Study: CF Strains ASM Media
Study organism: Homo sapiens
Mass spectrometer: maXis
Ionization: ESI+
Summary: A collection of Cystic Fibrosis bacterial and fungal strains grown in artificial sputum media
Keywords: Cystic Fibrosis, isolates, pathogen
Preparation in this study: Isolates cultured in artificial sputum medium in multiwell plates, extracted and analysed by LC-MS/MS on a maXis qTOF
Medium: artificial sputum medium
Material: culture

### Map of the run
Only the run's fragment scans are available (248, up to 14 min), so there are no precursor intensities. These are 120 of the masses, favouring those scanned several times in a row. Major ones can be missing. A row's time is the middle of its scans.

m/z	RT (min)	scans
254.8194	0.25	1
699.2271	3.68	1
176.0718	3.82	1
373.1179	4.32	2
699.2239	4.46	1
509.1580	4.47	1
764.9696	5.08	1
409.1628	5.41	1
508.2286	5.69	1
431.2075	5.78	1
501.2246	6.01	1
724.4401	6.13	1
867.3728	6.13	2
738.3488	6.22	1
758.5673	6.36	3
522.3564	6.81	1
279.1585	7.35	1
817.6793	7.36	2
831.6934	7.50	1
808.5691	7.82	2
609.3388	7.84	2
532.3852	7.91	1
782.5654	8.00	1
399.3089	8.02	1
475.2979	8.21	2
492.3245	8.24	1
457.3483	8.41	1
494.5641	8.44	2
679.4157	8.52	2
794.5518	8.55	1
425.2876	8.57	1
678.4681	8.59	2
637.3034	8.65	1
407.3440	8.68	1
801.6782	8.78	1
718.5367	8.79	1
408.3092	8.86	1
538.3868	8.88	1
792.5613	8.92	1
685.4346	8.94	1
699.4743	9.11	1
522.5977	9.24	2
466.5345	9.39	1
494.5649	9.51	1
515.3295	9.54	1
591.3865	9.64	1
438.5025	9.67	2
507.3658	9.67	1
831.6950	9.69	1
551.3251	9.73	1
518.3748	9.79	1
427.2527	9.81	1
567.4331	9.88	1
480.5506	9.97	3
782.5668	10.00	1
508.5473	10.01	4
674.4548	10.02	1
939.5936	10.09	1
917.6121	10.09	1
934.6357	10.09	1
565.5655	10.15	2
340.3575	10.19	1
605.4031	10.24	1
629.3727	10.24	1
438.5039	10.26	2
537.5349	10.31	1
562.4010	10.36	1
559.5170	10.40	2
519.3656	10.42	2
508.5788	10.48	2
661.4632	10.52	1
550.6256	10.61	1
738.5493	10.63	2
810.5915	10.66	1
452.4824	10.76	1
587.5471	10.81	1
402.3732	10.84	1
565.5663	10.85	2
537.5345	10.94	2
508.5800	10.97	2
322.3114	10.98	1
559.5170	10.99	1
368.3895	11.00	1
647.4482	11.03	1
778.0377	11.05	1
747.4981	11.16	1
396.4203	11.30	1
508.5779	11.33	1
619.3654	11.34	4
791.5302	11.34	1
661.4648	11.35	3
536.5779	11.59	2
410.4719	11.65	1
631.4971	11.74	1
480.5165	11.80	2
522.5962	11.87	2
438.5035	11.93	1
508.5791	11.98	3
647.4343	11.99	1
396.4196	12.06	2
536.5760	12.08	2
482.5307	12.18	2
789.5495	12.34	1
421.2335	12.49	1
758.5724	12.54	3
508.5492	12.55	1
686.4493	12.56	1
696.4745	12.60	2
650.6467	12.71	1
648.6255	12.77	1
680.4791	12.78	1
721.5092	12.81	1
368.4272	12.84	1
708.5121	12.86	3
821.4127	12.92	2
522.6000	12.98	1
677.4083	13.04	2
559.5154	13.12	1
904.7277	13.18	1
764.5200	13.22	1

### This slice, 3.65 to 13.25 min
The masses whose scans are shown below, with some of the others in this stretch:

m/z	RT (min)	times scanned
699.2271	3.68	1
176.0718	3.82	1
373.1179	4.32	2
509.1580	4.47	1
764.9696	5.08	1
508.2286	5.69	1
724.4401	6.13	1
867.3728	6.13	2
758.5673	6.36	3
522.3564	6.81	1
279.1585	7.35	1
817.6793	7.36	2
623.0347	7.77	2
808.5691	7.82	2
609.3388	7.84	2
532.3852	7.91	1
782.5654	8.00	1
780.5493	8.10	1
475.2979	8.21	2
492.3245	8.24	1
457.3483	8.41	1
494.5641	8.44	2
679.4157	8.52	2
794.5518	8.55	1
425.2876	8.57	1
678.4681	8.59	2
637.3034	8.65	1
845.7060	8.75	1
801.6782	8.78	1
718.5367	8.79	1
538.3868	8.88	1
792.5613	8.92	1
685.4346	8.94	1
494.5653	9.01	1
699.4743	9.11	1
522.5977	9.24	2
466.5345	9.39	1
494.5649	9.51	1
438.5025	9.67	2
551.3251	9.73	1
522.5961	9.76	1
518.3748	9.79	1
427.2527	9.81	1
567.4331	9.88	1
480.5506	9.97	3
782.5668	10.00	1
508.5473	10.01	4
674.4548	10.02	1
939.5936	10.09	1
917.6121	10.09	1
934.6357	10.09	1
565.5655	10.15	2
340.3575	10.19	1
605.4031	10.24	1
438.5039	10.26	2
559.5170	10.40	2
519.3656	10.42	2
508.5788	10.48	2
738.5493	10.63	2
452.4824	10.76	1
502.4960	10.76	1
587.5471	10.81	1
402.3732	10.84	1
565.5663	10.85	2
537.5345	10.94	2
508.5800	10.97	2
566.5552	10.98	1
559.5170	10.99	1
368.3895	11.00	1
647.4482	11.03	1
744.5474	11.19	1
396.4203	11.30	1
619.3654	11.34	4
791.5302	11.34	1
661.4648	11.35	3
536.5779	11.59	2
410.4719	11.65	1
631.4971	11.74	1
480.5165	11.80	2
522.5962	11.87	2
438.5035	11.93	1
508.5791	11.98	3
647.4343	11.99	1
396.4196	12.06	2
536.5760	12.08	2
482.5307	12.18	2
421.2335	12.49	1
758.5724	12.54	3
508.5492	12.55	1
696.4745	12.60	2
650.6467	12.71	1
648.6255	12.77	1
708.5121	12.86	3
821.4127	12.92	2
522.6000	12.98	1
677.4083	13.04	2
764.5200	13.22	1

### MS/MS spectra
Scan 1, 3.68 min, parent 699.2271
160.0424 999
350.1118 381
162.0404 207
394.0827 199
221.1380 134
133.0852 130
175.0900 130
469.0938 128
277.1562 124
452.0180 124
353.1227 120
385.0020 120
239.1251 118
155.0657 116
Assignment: Likely CC1(C)SC(C(NC(=O)C(N)c2ccccc2)C(=O)NC(C(=O)NC2C(=O)N3C2SC(C)(C)C3C(=O)O)c2ccccc2)NC1C(=O)O or a close isomer (C32H38N6O8S2, [M+H]+).
Fragment ions: 175.0900 = C7H15N2OS+; 160.0424 = C6H10NO2S+; 155.0657 = C3H11N2O5+

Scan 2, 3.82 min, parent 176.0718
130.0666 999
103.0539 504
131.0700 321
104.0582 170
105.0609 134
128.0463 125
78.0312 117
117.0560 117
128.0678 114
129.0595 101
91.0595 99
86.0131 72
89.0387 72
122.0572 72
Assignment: Best ion formula, uncertain: C10H10NO2+. Possibly formed in the source.

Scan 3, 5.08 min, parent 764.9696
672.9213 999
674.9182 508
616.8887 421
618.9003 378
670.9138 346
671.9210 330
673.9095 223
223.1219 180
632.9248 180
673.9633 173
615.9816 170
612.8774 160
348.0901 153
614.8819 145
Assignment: Losses from the precursor: C3H9NO2 to 673.9095, C5H8O4 to 632.9248. No confident formula. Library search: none.

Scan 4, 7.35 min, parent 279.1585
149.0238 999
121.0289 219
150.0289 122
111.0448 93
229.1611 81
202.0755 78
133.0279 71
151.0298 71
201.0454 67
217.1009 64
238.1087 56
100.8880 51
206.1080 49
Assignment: Ion C16H23O4+, likely [M+H]+ of C16H22O4; structure open. Likely class: Benzene and substituted derivatives.
Fragment ions: 149.0238 = C8H5O3+; 133.0279 = C8H5O2+; 121.0289 = C7H5O2+; 111.0448 = C6H7O2+
Possible structures for C16H22O4 [M+H]+ (probability): Butyl isobutyl phthalate, CCCCOC(=O)c1ccccc1C(=O)OCC(C)C 14%; Octyl hydrogen phthalate, CCCCCCCCOC(=O)c1ccccc1C(=O)O 10%; Dibutyl phthalate, CCCCOC(=O)c1ccccc1C(=O)OCCCC 8%; not listed 68%

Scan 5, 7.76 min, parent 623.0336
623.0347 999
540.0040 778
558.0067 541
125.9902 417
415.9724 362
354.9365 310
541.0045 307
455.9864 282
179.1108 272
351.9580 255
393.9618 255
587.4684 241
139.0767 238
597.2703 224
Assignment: By mass alone: 139.0767 C8H11O2+. No confident formula. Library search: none.

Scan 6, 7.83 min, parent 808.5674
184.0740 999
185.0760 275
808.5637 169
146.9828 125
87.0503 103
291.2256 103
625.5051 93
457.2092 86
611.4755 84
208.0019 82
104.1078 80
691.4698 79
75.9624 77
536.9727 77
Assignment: Ion C42H83NO11P+, likely [M+H]+ of C42H82NO11P; structure open. Likely class: Glycerophospholipids.
Fragment ions: 808.5637 = C42H83NO11P+ (precursor); 691.4698 = C40H68O7P+; 625.5051 = C37H69O7+; 184.0740 = C5H15NO4P+; 104.1078 = C5H14NO+
Possible structures (probability): CCCCCCCCCCCCCCCC(=O)OCC(COP(=O)([O-])OCC[N+](C)(C)C)OC(=O)CCCCCCCC1OOC(CCCCCCCC)O1 as [M+H]+ 41%; CCCCCCCCCCCCCCCC(=O)OCC(COP(=O)(O)OCC[N+](C)(C)C)OC(=O)CCCCCCCC1OOOC1CCCCCCCC as [M]+ 4%; not listed 55%

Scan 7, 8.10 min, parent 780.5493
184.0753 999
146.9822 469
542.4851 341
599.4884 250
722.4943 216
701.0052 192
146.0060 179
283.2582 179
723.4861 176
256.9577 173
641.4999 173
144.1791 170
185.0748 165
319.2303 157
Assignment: Best ion formula, uncertain: C44H79NO8P+. A better scan would help confirm this.

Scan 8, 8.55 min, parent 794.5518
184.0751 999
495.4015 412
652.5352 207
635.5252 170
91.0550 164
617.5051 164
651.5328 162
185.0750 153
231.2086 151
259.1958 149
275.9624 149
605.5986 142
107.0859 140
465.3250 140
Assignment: By mass alone: 107.0859 C8H11+, 91.0550 C7H7+. No confident formula. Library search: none.

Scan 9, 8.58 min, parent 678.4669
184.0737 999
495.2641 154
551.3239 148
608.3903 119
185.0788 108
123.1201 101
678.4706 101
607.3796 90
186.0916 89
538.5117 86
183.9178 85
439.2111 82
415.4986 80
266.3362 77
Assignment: Tentatively the lipid PC 27:1;O (C35H68NO9P, [M+H]+). A better scan would help confirm this.
Fragment ions: 678.4706 = C35H69NO9P+ (precursor); 608.3903 = C30H59NO9P+; 439.2111 = C19H36O9P+; 186.0916 = C12H12NO+; 184.0737 = C5H15NO4P+

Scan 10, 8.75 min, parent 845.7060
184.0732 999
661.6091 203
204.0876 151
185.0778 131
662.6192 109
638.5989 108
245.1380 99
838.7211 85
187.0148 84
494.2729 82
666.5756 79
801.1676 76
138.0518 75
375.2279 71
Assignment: Tentatively the lipid PC O-40:2 (C48H94NO7P, [M+NH4]+). A better scan would help confirm this.
Fragment ions: 666.5756 = C37H81NO6P+; 184.0732 = C5H15NO4P+

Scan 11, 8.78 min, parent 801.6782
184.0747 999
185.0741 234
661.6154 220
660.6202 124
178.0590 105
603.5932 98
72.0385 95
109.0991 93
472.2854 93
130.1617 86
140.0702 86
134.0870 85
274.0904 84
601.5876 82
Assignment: Tentatively the lipid SM 41:1;O2 (C46H93N2O6P, [M+H]+). A better scan would help confirm this.
Fragment ions: 140.0702 = C7H10NO2+

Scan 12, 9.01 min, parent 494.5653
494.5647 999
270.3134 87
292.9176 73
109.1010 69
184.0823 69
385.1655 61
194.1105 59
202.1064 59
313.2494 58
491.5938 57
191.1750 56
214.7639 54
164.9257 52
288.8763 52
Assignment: Best ion formula, uncertain: C34H72N+.

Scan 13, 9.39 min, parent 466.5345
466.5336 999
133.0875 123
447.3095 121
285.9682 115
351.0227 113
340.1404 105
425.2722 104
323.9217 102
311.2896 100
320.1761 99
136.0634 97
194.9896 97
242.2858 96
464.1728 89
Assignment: Best ion formula, uncertain: C32H68N+.

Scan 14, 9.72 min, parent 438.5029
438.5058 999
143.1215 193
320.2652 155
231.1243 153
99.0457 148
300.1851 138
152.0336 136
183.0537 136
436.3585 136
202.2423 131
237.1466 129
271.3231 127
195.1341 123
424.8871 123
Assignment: Best ion formula, uncertain: C30H64N+. A better scan would help confirm this. Some main peaks are unassigned, so the spectrum may be mixed.

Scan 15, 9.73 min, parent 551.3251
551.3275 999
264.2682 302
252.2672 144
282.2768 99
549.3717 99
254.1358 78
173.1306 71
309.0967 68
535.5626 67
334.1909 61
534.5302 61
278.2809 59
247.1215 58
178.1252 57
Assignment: No confident formula. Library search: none.

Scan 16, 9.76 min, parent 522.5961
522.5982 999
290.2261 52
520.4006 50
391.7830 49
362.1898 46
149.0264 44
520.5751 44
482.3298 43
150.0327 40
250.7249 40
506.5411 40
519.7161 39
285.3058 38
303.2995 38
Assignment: Best ion formula, uncertain: C36H76N+.

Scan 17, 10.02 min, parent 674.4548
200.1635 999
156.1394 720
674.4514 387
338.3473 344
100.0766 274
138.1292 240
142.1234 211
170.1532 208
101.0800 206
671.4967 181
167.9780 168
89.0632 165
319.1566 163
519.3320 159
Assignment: By mass alone: 156.1394 C9H18NO+, 142.1234 C8H16NO+, 100.0766 C5H10NO+. No confident formula. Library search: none.

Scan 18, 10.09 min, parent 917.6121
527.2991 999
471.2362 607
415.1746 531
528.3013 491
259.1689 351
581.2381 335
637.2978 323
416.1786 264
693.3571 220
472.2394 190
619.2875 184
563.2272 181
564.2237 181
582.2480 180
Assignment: [M+H]+ of C56H84O10; best candidate, uncertain: CC(C)(C)c1cc(CCC(=O)OCC(CO)(COC(=O)CCc2cc(C(C)(C)C)c(O)c(C(C)(C)C)c2)COC(=O)CCc2cc(C(C)(C)C)c(O)c(C(C)(C)C)c2)cc(C(C)(C)C)c1O. A better scan would help confirm this.
Fragment ions: 637.2978 = C36H45O10+; 619.2875 = C36H43O9+; 581.2381 = C32H37O10+; 563.2272 = C32H35O9+; 527.2991 = C31H43O7+; 471.2362 = C27H35O7+; 415.1746 = C23H27O7+; 259.1689 = C17H23O2+
Possible structures for C56H84O10 [M+H]+ (probability): CC(C)(C)c1cc(CCC(=O)OCC(CO)(COC(=O)CCc2cc(C(C)(C)C)c(O)c(C(C)(C)C)c2)COC(=O)CCc2cc(C(C)(C)C)c(O)c(C(C)(C)C)c2)cc(C(C)(C)C)c1O 68%; not listed 32%

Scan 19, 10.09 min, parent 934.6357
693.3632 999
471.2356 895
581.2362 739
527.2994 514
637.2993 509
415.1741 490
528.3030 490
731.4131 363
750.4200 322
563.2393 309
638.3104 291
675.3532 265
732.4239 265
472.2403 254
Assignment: Elutes with scan 18, and the two masses fit one molecule, C56H84O10, as [M+H]+ there and [M+NH4]+ here. So this ion is probably C56H88NO10+.
Fragment ions: 750.4200 = C43H60NO10+; 693.3632 = C40H53O10+; 637.2993 = C36H45O10+; 581.2362 = C32H37O10+; 527.2994 = C31H43O7+; 415.1741 = C23H27O7+

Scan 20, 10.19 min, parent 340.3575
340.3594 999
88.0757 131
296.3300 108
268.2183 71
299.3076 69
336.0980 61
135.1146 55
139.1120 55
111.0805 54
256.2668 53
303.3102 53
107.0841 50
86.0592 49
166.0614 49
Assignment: Best ion formula, uncertain: C22H46NO+.

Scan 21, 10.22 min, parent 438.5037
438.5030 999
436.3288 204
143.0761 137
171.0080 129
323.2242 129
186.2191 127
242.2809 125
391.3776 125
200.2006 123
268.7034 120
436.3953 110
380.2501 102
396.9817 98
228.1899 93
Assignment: Best ion formula, uncertain: C30H64N+. A better scan would help confirm this.

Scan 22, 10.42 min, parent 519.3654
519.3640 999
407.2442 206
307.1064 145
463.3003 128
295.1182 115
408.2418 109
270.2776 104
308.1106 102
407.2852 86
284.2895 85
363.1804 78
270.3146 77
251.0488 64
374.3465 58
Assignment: Losses from the precursor: C4H8 to 463.3003. No confident formula. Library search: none.

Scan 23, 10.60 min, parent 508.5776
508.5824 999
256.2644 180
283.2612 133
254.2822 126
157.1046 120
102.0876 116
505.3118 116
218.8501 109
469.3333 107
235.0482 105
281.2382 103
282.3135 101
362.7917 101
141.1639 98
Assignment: Best ion formula, uncertain: C35H74N+. A better scan would help confirm this.

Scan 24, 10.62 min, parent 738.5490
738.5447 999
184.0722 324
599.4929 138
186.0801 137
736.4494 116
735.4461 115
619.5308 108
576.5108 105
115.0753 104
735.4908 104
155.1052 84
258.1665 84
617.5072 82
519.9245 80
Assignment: No confident formula. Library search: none.

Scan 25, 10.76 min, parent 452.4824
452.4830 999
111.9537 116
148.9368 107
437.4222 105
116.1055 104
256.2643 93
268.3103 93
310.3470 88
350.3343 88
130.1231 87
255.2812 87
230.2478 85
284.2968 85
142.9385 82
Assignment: Best ion formula, uncertain: C30H62NO+. A better scan would help confirm this.

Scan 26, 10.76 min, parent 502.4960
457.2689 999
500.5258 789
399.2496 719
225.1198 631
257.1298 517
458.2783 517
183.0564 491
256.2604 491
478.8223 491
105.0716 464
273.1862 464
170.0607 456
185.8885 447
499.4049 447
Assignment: Best ion formula, uncertain: C32H65NNaO+. This ion alone may not settle the call. Some main peaks are unassigned, so the spectrum may be mixed.

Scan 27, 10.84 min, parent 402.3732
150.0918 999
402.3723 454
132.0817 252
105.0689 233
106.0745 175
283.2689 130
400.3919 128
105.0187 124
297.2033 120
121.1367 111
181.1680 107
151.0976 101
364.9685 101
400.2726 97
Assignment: Best ion formula, uncertain: C27H48NO+.
Fragment ions: 402.3723 = C27H48NO+ (precursor); 150.0918 = C9H12NO+; 132.0817 = C9H10N+; 105.0689 = C8H9+

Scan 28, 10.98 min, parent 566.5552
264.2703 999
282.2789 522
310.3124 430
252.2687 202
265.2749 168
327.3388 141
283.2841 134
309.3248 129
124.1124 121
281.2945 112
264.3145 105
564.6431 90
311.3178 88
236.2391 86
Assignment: Tentatively the lipid Cer 36:1;O2 (C36H71NO3, [M+H]+). A better scan would help confirm this.
Fragment ions: 310.3124 = C20H40NO+; 282.2789 = C18H36NO+; 264.2703 = C18H34N+; 252.2687 = C17H34N+; 236.2391 = C16H30N+; 124.1124 = C8H14N+

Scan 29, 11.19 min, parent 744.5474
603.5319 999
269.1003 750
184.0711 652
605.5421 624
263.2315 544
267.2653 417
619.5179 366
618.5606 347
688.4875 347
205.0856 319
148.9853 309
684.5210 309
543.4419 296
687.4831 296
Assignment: Losses from the precursor: C4H8 to 688.4875, C2H8NO4P to 603.5319. No confident formula. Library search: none.

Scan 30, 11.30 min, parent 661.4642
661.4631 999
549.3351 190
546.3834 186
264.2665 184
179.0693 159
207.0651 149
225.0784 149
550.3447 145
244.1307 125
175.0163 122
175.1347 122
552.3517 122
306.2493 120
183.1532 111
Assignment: Best ion formula, uncertain: C37H66NaO8+. This spectrum alone may not be enough to confirm it.

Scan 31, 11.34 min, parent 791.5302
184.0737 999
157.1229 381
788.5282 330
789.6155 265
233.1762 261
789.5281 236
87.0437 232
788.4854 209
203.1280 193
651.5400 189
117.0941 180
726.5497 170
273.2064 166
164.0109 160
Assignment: By mass alone: 87.0437 C4H7O2+. No confident formula. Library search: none.

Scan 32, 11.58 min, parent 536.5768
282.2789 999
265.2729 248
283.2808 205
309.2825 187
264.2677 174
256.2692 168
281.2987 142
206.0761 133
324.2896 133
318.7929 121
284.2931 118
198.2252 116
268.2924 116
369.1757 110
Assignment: Best ion formula, uncertain: C36H74NO+. Some main peaks are unassigned, so the spectrum may be mixed.

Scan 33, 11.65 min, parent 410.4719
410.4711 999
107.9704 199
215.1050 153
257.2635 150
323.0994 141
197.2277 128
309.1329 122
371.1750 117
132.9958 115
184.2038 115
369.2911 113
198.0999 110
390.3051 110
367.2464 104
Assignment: Best ion formula, uncertain: C28H60N+. A better scan would help confirm this. Some main peaks are unassigned, so the spectrum may be mixed.

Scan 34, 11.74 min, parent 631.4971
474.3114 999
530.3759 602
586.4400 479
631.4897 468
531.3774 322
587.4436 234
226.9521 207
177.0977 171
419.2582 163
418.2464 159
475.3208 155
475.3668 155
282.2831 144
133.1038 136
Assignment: Best ion formula, uncertain: C37H68NaO6+. A better scan would help confirm this. Some main peaks are unassigned, so the spectrum may be mixed.

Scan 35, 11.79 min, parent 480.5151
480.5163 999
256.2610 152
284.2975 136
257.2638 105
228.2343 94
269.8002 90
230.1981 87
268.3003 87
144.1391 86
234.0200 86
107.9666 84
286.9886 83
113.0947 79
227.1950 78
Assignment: Best ion formula, uncertain: C32H66NO+.

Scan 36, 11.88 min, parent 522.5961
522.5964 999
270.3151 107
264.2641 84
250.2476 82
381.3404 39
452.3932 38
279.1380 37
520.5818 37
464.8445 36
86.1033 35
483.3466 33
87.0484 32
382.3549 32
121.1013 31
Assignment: Best ion formula, uncertain: C36H76N+.

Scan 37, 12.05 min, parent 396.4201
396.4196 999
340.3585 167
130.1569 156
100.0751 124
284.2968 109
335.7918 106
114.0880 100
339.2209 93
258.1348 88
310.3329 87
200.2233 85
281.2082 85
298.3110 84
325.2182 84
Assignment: Best ion formula, uncertain: C26H54NO+.

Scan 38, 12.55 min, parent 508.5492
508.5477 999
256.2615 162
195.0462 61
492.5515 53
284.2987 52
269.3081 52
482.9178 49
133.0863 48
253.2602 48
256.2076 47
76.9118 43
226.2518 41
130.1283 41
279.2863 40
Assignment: Best ion formula, uncertain: C34H70NO+. A better scan would help confirm this.

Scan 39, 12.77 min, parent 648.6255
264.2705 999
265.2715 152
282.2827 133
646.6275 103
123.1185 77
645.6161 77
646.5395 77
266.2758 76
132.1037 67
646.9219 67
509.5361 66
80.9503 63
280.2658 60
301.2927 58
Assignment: Likely the lipid Cer 42:2;O2 (C42H81NO3, [M+H]+).
Fragment ions: 280.2658 = C18H34NO+; 264.2705 = C18H34N+

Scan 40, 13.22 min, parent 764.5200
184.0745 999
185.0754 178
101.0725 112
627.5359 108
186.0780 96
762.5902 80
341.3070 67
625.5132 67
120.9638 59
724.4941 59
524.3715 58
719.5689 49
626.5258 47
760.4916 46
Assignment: Best ion formula, uncertain: C43H75NO8P+. Likely class: Glycerophospholipids.
Fragment ions: 724.4941 = C40H71NO8P+; 627.5359 = C41H71O4+; 341.3070 = C21H41O3+

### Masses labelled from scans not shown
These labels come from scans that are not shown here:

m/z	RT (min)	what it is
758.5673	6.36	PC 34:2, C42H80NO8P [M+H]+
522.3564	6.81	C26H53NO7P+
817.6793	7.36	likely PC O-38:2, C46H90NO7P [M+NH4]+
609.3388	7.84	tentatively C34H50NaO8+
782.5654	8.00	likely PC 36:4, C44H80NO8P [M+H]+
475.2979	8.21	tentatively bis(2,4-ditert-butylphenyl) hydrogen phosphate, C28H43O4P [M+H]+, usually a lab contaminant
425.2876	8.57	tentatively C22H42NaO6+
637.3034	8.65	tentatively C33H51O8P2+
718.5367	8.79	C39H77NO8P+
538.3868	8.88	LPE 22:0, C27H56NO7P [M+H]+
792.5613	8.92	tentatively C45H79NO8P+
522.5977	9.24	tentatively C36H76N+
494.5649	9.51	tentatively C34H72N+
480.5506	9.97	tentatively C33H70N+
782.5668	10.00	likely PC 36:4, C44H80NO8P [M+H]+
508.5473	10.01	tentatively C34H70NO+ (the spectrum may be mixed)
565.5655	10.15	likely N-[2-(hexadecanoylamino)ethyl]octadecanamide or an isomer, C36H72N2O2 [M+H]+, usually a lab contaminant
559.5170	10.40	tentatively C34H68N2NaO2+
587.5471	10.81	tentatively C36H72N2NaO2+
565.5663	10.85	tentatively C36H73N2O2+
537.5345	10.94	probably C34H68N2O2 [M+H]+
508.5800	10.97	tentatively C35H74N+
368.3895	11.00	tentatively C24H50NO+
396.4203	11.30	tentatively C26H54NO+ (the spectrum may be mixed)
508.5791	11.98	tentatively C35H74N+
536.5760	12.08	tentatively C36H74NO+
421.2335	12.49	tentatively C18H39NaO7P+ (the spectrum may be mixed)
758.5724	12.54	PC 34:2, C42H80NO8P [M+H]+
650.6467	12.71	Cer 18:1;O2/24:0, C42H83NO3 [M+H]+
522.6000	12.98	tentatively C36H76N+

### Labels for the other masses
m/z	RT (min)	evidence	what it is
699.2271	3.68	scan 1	likely CC1(C)SC(C(NC(=O)C(N)c2ccccc2)C(=O)NC(C(=O)NC2C(=O)N3C2SC(C)(C)C3C(=O)O)c2ccccc2)NC1C(=O)O or an isomer, C32H38N6O8S2 [M+H]+
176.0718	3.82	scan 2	tentatively C10H10NO2+
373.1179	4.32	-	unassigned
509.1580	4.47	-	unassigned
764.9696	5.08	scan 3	unassigned
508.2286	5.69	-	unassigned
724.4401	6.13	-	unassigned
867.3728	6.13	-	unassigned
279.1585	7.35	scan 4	probably C16H22O4 [M+H]+
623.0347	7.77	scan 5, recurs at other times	unassigned (perhaps background, or a peak's tail)
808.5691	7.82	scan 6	probably C42H82NO11P [M+H]+
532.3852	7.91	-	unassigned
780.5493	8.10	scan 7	tentatively C44H79NO8P+
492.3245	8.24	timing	probably [M+NH4]+ of the molecule that gives 475.2979 (C28H43O4P), usually a lab contaminant
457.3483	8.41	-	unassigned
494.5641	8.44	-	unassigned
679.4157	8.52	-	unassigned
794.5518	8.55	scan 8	unassigned
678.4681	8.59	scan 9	tentatively PC 27:1;O, C35H68NO9P [M+H]+
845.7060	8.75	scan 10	tentatively PC O-40:2, C48H94NO7P [M+NH4]+
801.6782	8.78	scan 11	tentatively SM 41:1;O2, C46H93N2O6P [M+H]+
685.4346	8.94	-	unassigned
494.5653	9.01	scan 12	tentatively C34H72N+
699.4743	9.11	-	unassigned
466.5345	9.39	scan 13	tentatively C32H68N+
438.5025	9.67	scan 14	tentatively C30H64N+ (the spectrum may be mixed)
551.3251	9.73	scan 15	unassigned
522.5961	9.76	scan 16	tentatively C36H76N+
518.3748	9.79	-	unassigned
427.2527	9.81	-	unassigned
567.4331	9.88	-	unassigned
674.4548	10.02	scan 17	unassigned
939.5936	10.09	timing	probably [M+Na]+ of the molecule that gives 917.6121 (C56H84O10), usually a lab contaminant
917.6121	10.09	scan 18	tentatively CC(C)(C)c1cc(CCC(=O)OCC(CO)(COC(=O)CCc2cc(C(C)(C)C)c(O)c(C(C)(C)C)c2)COC(=O)CCc2cc(C(C)(C)C)c(O)c(C(C)(C)C)c2)cc(C(C)(C)C)c1O, C56H84O10 [M+H]+, usually a lab contaminant
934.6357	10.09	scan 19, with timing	probably [M+NH4]+ of the molecule that gives 917.6121 (C56H84O10), usually a lab contaminant
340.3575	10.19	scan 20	tentatively C22H46NO+
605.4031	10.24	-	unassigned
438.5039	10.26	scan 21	tentatively C30H64N+
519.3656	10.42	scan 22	unassigned
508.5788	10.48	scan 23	tentatively C35H74N+
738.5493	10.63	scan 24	unassigned
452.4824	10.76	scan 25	tentatively C30H62NO+
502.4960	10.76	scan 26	tentatively C32H65NNaO+ (the spectrum may be mixed)
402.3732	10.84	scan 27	tentatively C27H48NO+
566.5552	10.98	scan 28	tentatively Cer 36:1;O2, C36H71NO3 [M+H]+
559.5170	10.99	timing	probably [M+Na]+ of the molecule that gives 537.5345 (C34H68N2O2)
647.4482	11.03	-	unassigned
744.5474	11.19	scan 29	unassigned
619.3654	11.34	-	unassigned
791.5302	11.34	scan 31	unassigned
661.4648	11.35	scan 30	tentatively C37H66NaO8+
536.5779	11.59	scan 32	tentatively C36H74NO+ (the spectrum may be mixed)
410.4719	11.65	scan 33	tentatively C28H60N+ (the spectrum may be mixed)
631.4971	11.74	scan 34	tentatively C37H68NaO6+ (the spectrum may be mixed)
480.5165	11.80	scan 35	tentatively C32H66NO+
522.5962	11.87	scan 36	tentatively C36H76N+
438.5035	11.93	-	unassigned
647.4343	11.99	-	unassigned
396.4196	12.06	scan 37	tentatively C26H54NO+
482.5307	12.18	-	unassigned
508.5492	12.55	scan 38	tentatively C34H70NO+
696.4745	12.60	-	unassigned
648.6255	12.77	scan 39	likely Cer 42:2;O2, C42H81NO3 [M+H]+
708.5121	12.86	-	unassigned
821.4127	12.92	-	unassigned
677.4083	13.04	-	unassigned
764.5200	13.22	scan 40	tentatively C43H75NO8P+

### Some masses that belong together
- At 8.21 min, 2 masses probably come from one molecule, tentatively bis(2,4-ditert-butylphenyl) hydrogen phosphate (C28H43O4P), usually a lab contaminant: 475.2979 [M+H]+ and 492.3245 [M+NH4]+.
- At 10.09 min, 3 masses probably come from one molecule, tentatively CC(C)(C)c1cc(CCC(=O)OCC(CO)(COC(=O)CCc2cc(C(C)(C)C)c(O)c(C(C)(C)C)c2)COC(=O)CCc2cc(C(C)(C)C)c(O)c(C(C)(C)C)c2)cc(C(C)(C)C)c1O (C56H84O10), usually a lab contaminant: 917.6121 [M+H]+, 939.5936 [M+Na]+ and 934.6357 [M+NH4]+.
- At 10.94 min, 2 masses probably come from one molecule, C34H68N2O2: 537.5345 [M+H]+ and 559.5170 [M+Na]+.